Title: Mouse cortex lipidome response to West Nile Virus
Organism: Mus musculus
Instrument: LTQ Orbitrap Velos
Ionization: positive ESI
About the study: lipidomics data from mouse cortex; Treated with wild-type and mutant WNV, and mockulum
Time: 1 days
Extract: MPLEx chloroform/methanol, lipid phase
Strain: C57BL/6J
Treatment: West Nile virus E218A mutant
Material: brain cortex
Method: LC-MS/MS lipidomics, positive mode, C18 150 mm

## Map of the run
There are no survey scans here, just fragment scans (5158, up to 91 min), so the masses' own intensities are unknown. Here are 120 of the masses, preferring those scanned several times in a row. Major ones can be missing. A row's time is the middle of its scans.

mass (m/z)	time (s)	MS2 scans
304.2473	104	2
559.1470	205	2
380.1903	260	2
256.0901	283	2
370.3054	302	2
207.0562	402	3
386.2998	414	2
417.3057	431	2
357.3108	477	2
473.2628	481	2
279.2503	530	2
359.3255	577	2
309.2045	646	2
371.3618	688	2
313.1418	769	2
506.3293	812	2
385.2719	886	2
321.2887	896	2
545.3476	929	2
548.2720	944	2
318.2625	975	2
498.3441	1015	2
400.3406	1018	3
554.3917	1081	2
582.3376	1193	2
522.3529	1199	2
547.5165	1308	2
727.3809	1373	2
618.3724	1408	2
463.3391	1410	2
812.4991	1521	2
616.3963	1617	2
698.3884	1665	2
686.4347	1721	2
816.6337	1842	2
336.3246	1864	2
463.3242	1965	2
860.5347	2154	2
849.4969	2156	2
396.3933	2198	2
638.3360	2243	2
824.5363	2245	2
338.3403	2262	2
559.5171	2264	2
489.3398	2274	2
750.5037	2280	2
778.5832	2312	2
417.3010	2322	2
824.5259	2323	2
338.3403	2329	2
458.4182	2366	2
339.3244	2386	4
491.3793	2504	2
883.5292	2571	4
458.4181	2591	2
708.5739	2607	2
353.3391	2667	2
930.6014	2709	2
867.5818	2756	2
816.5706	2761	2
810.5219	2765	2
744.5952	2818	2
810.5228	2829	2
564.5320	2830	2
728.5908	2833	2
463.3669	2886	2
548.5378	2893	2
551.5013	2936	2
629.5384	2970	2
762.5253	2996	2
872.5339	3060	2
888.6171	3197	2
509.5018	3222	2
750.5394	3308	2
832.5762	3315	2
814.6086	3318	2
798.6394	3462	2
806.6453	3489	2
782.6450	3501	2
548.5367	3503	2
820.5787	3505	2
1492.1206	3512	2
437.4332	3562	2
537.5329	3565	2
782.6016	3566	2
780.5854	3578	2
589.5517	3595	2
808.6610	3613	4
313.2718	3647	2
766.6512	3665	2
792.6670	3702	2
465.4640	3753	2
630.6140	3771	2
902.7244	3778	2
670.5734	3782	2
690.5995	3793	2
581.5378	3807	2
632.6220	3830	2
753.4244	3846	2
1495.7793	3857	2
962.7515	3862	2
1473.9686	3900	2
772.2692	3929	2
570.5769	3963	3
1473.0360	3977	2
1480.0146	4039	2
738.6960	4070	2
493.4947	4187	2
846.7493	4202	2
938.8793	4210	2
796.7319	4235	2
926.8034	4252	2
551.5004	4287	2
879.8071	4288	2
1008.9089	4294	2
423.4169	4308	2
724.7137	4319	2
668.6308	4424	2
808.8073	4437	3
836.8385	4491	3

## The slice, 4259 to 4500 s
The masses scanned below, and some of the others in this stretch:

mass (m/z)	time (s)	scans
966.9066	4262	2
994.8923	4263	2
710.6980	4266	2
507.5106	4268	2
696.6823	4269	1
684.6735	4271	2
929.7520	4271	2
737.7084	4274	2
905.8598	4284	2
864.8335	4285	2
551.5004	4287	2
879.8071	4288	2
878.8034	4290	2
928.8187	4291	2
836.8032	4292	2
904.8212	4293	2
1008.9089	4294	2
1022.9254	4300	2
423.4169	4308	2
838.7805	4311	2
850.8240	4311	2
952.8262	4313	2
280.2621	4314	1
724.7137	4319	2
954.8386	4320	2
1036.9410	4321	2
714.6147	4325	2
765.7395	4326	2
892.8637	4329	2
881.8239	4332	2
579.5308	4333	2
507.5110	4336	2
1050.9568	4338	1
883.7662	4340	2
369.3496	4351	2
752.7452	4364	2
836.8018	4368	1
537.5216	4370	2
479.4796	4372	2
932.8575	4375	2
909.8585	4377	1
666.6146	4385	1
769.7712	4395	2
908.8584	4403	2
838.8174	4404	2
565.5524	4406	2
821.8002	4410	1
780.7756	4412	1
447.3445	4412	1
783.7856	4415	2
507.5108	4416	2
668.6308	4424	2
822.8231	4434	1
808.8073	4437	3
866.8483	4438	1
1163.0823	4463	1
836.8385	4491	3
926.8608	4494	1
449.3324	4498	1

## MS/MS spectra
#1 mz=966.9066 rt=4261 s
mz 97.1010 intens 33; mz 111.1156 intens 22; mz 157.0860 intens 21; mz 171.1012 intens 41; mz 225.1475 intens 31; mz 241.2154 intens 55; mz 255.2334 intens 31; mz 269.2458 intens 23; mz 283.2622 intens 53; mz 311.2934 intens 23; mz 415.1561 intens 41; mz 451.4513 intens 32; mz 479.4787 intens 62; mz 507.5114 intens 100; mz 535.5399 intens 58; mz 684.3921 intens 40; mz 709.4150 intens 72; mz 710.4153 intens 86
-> Fragments with one fitting formula: 157.0860 C8H13O3+, 97.1010 C7H13+. Formula: undetermined. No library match.

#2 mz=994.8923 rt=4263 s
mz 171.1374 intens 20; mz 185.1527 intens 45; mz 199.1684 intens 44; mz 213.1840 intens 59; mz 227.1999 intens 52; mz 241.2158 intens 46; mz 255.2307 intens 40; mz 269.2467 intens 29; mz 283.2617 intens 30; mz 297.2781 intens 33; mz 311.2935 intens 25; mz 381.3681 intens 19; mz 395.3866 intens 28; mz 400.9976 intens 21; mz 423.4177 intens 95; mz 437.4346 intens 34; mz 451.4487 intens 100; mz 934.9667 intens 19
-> Formula: undetermined. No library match.

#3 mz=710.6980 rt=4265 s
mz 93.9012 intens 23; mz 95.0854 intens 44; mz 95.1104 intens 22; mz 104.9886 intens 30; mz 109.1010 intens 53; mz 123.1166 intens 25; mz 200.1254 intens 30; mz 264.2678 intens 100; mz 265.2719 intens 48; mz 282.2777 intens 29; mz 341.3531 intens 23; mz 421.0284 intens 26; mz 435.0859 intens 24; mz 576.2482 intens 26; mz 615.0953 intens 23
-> Best ion formula, uncertain: C45H92NO4+.

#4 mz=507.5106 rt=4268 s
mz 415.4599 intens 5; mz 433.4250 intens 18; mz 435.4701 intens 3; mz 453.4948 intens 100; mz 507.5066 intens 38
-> Best ion formula, uncertain: C34H67O2+. This scan alone may not settle the call. Much of the strong signal is not assigned to this ion.

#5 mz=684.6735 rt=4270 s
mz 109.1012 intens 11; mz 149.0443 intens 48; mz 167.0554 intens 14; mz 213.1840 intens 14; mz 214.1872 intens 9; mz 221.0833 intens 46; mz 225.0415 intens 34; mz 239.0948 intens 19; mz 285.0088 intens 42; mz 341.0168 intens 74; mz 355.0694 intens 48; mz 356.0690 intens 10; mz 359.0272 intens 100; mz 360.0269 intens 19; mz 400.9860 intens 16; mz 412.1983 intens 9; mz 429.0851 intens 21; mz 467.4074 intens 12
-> Reads as siloxane background ion. Confidence 0.95.

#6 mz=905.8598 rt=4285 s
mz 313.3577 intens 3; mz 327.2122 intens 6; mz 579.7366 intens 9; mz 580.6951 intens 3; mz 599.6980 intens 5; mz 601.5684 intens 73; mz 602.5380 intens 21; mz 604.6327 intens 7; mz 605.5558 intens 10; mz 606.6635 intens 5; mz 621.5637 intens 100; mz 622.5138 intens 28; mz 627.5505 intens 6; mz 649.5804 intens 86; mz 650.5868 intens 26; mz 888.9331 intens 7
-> Best ion formula, uncertain: C57H113N2O5+. This ion alone may not settle the call.

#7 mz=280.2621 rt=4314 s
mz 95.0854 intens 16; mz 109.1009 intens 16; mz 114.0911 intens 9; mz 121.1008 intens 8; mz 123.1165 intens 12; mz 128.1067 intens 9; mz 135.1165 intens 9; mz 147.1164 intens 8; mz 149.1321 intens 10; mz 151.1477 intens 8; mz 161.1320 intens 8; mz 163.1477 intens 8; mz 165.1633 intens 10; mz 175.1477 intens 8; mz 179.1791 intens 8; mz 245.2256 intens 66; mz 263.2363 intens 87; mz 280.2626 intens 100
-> Tentatively the lipid FA 18:2 amide (C18H33NO, [M+H]+). Confidence 0.68.
Annotated peaks:
  280.2626 C18H34NO+ (precursor)
  263.2363 C18H31O+ (NH3 lost)
  245.2256 C18H29+ (H2O + NH3 lost)
  179.1791 C13H23+
  165.1633 C12H21+
  163.1477 C12H19+
  151.1477 C11H19+
  149.1321 C11H17+
  147.1164 C11H15+
  135.1165 C10H15+
  128.1067 C7H14NO+
  123.1165 C9H15+
  121.1008 C9H13+
  114.0911 C6H12NO+
  109.1009 C8H13+
  95.0854 C7H11+

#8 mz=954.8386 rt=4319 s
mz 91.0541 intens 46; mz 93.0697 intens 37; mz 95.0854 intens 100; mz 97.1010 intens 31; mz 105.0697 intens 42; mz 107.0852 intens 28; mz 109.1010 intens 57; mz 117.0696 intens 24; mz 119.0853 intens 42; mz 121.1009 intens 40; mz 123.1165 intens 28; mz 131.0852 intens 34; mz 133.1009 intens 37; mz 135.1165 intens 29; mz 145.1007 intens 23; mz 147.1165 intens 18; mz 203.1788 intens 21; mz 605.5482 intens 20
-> Best ion formula, uncertain: C61H110NO6+. The selected precursor is its M+2 isotope peak. Confidence 0.51.

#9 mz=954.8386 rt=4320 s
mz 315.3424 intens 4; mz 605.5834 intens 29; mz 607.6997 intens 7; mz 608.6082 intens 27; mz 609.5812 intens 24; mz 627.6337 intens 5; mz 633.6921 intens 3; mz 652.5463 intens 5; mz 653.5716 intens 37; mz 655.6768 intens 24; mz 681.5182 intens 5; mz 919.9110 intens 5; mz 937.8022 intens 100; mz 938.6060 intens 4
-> Ion formula C61H112NO6+; adduct and structure open. This scan alone may not settle the call. Confidence 0.91.
Annotated peaks:
  655.6768 C46H87O+
  653.5716 C40H77O6+
  652.5463 C39H74NO6+
  609.5812 C39H77O4+
  605.5834 C40H77O3+

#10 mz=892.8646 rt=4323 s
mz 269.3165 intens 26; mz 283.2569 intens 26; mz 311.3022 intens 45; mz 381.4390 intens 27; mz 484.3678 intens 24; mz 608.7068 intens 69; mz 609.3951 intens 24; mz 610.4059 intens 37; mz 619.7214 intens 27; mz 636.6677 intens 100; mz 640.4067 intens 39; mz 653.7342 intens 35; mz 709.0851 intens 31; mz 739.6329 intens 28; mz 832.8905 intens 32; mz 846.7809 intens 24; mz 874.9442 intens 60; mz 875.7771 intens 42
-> Best ion formula, uncertain: C57H114NO5+. This scan alone may not settle the call.

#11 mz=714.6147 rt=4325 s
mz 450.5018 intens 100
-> Best ion formula, uncertain: C49H80NO2+. This scan alone may not settle the call. Confidence 0.70.
Annotated peaks:
  450.5018 C31H64N+

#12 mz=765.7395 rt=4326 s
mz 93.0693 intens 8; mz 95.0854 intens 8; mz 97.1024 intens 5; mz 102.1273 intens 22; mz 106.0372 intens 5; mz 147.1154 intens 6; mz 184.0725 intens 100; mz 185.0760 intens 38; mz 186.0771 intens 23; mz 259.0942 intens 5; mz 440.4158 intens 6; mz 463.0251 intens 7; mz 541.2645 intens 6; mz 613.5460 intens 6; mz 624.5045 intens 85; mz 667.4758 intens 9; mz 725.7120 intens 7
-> Fragments with one fitting formula: 102.1273 C6H16N+, 95.0854 C7H11+, 93.0693 C7H9+. Formula: undetermined. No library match.

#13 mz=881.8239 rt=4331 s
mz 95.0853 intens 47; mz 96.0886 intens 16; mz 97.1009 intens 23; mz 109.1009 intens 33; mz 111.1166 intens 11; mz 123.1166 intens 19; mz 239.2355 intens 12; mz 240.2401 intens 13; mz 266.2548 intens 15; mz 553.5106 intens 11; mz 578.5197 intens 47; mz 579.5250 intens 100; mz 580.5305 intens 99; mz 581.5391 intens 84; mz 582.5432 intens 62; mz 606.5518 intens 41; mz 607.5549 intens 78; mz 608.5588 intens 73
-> Fragments with one fitting formula: 123.1166 C9H15+, 111.1166 C8H15+, 109.1009 C8H13+, 97.1009 C7H13+, 95.0853 C7H11+. Formula: undetermined. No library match.

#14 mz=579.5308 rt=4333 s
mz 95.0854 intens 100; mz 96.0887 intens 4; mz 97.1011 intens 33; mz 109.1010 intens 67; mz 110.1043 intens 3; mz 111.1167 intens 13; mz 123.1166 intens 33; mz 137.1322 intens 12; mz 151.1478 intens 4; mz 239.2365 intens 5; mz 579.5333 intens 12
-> Best ion formula, uncertain: C37H71O4+.
Annotated peaks:
  579.5333 C37H71O4+ (precursor)
  239.2365 C16H31O+
  137.1322 C10H17+
  123.1166 C9H15+
  111.1167 C8H15+
  109.1010 C8H13+
  97.1011 C7H13+
  95.0854 C7H11+

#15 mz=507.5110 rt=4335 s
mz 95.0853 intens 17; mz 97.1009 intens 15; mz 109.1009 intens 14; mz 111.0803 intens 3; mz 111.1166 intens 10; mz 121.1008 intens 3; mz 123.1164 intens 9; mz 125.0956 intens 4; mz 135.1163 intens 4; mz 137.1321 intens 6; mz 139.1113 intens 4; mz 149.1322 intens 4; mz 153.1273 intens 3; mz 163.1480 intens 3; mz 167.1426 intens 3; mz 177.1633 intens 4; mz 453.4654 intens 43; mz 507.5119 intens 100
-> Best ion formula, uncertain: C34H67O2+. Confidence 0.52.
Annotated peaks:
  507.5119 C34H67O2+ (precursor)
  453.4654 C30H61O2+ (C4H6 lost)
  177.1633 C13H21+
  167.1426 C11H19O+
  163.1480 C12H19+
  153.1273 C10H17O+
  149.1322 C11H17+
  139.1113 C9H15O+
  137.1321 C10H17+
  135.1163 C10H15+
  125.0956 C8H13O+
  123.1164 C9H15+
  121.1008 C9H13+
  111.1166 C8H15+
  111.0803 C7H11O+
  109.1009 C8H13+
  97.1009 C7H13+
  95.0853 C7H11+

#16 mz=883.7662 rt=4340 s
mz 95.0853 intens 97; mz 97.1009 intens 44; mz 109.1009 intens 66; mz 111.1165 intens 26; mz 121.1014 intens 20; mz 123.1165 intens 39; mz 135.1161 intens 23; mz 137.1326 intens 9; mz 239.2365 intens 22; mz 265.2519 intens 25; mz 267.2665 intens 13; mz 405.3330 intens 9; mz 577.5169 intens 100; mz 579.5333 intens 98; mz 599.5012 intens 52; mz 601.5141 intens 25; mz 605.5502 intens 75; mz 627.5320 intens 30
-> Likely formula C55H104O6 ([M+Na]+, ion C55H104NaO6+). Confidence 0.88. Class: Glycerolipids. This scan alone may not settle the call.
Annotated peaks:
  627.5320 C39H72NaO4+
  605.5502 C39H73O4+
  601.5141 C37H70NaO4+
  599.5012 C37H68NaO4+
  405.3330 C24H46NaO3+
  267.2665 C18H35O+
  265.2519 C18H33O+
  239.2365 C16H31O+
  137.1326 C10H17+
  135.1161 C10H15+
  123.1165 C9H15+
  121.1014 C9H13+
  111.1165 C8H15+
  109.1009 C8H13+
  97.1009 C7H13+
  95.0853 C7H11+

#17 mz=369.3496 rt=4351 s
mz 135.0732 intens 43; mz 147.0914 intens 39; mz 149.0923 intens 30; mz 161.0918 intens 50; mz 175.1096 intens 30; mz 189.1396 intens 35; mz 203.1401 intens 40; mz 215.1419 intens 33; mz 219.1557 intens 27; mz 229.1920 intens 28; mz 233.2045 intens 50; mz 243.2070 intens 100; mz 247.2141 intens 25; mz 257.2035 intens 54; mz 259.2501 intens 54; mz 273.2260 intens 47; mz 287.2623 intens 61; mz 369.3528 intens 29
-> Best ion formula, uncertain: C27H45+. This scan alone may not settle the call. Much of the strong signal is not assigned to this ion.

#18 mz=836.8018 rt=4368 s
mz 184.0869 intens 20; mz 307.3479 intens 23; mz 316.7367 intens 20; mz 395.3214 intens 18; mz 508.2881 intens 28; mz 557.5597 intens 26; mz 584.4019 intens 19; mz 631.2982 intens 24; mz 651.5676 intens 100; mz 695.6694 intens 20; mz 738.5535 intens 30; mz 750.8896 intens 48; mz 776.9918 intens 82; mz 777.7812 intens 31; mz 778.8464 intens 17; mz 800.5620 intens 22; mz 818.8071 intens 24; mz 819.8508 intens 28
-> Best ion formula, uncertain: C53H106NO5+. This scan alone may not settle the call.

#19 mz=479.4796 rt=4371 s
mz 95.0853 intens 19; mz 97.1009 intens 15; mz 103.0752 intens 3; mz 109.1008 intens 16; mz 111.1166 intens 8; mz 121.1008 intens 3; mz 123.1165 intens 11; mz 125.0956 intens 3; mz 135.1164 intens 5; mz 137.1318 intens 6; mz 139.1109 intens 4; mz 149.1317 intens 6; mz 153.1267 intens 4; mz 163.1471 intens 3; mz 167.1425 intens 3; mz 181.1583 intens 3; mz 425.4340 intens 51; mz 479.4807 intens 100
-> Best ion formula, uncertain: C32H63O2+. Confidence 0.58.
Annotated peaks:
  479.4807 C32H63O2+ (precursor)
  425.4340 C28H57O2+ (C4H6 lost)
  181.1583 C12H21O+
  167.1425 C11H19O+
  163.1471 C12H19+
  153.1267 C10H17O+
  149.1317 C11H17+
  139.1109 C9H15O+
  137.1318 C10H17+
  135.1164 C10H15+
  125.0956 C8H13O+
  123.1165 C9H15+
  121.1008 C9H13+
  111.1166 C8H15+
  109.1008 C8H13+
  103.0752 C5H11O2+
  97.1009 C7H13+
  95.0853 C7H11+

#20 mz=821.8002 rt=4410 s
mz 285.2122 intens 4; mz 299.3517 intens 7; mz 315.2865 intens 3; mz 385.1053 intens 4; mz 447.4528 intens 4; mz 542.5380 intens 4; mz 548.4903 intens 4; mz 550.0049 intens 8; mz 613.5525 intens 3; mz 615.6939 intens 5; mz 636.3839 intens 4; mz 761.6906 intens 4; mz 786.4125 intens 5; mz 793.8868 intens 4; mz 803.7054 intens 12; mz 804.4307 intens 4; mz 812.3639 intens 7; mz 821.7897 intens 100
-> Best ion formula, uncertain: C52H105N2O4+. This ion alone may not settle the call.

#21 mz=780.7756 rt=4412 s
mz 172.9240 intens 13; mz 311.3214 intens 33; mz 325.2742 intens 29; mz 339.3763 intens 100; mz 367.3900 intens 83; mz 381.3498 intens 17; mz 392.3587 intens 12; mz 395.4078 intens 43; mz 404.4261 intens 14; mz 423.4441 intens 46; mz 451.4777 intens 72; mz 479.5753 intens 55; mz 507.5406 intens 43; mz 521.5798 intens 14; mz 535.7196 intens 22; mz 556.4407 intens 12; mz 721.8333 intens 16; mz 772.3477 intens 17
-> Best ion formula, uncertain: C50H102NO4+. This scan alone may not settle the call.

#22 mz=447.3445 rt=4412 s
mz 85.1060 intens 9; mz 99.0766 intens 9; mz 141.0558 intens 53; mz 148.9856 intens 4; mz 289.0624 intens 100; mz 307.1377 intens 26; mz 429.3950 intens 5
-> Best ion formula, uncertain: C28H47O4+. Much of the strong signal is not assigned to this ion.

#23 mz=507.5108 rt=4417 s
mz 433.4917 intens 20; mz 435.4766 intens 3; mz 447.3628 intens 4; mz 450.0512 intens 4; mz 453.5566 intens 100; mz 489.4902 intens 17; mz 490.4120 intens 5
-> Best ion formula, uncertain: C34H67O2+. This scan alone may not settle the call. Much of the strong signal is not assigned to this ion.

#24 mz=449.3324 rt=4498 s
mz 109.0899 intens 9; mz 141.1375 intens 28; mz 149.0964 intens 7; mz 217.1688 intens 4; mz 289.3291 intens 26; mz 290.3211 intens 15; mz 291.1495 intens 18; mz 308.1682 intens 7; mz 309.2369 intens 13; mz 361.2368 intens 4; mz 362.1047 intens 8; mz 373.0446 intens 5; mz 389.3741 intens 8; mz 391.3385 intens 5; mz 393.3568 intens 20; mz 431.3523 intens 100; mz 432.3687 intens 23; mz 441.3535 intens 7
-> Fragments with one fitting formula: 149.0964 C10H13O+, 141.1375 C8H17N2+. Formula: undetermined. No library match.

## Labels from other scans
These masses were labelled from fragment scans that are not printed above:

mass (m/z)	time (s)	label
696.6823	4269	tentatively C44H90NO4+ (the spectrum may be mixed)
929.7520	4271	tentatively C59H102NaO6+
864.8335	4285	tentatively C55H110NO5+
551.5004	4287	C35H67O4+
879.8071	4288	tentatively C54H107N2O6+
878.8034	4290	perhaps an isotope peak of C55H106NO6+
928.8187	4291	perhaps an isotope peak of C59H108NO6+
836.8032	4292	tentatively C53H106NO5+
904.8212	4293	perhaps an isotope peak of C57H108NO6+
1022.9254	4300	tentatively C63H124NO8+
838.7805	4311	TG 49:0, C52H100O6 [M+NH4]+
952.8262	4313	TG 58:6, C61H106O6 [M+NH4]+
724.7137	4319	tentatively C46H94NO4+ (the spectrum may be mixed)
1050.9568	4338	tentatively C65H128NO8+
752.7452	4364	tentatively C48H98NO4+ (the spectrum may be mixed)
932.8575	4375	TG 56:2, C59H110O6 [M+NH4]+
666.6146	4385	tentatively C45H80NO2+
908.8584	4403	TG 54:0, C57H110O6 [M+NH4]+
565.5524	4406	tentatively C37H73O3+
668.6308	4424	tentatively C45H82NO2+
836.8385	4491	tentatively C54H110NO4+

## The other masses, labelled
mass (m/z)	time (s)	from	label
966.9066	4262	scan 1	no label
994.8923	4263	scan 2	no label
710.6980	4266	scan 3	tentatively C45H92NO4+
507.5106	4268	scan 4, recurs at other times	tentatively C34H67O2+ (the spectrum may be mixed) (perhaps background, or a peak's tail)
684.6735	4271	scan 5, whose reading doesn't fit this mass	no label
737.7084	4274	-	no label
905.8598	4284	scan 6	tentatively C57H113N2O5+
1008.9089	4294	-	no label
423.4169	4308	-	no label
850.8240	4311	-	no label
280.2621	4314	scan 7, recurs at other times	tentatively FA 18:2 amide, C18H33NO [M+H]+ (perhaps background, or a peak's tail)
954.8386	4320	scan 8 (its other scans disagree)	perhaps an isotope peak of C61H110NO6+
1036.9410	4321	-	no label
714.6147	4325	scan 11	tentatively C49H80NO2+
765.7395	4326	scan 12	no label
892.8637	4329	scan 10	tentatively C57H114NO5+
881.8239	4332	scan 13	no label
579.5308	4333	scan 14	tentatively C37H71O4+
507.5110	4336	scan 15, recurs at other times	tentatively C34H67O2+ (perhaps background, or a peak's tail)
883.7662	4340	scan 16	probably C55H104O6 [M+Na]+
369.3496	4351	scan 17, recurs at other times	tentatively C27H45+ (the spectrum may be mixed) (perhaps background, or a peak's tail)
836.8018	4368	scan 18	tentatively C53H106NO5+
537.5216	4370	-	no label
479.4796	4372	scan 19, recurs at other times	tentatively C32H63O2+ (perhaps background, or a peak's tail)
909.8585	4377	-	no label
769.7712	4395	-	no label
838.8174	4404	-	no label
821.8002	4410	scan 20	tentatively C52H105N2O4+
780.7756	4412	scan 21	tentatively C50H102NO4+
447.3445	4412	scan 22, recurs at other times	tentatively C28H47O4+ (the spectrum may be mixed) (perhaps background, or a peak's tail)
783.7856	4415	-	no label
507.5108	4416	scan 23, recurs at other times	tentatively C34H67O2+ (the spectrum may be mixed) (perhaps background, or a peak's tail)
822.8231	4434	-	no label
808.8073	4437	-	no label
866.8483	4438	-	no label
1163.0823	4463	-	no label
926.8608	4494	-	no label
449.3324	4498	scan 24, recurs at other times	no label (perhaps background, or a peak's tail)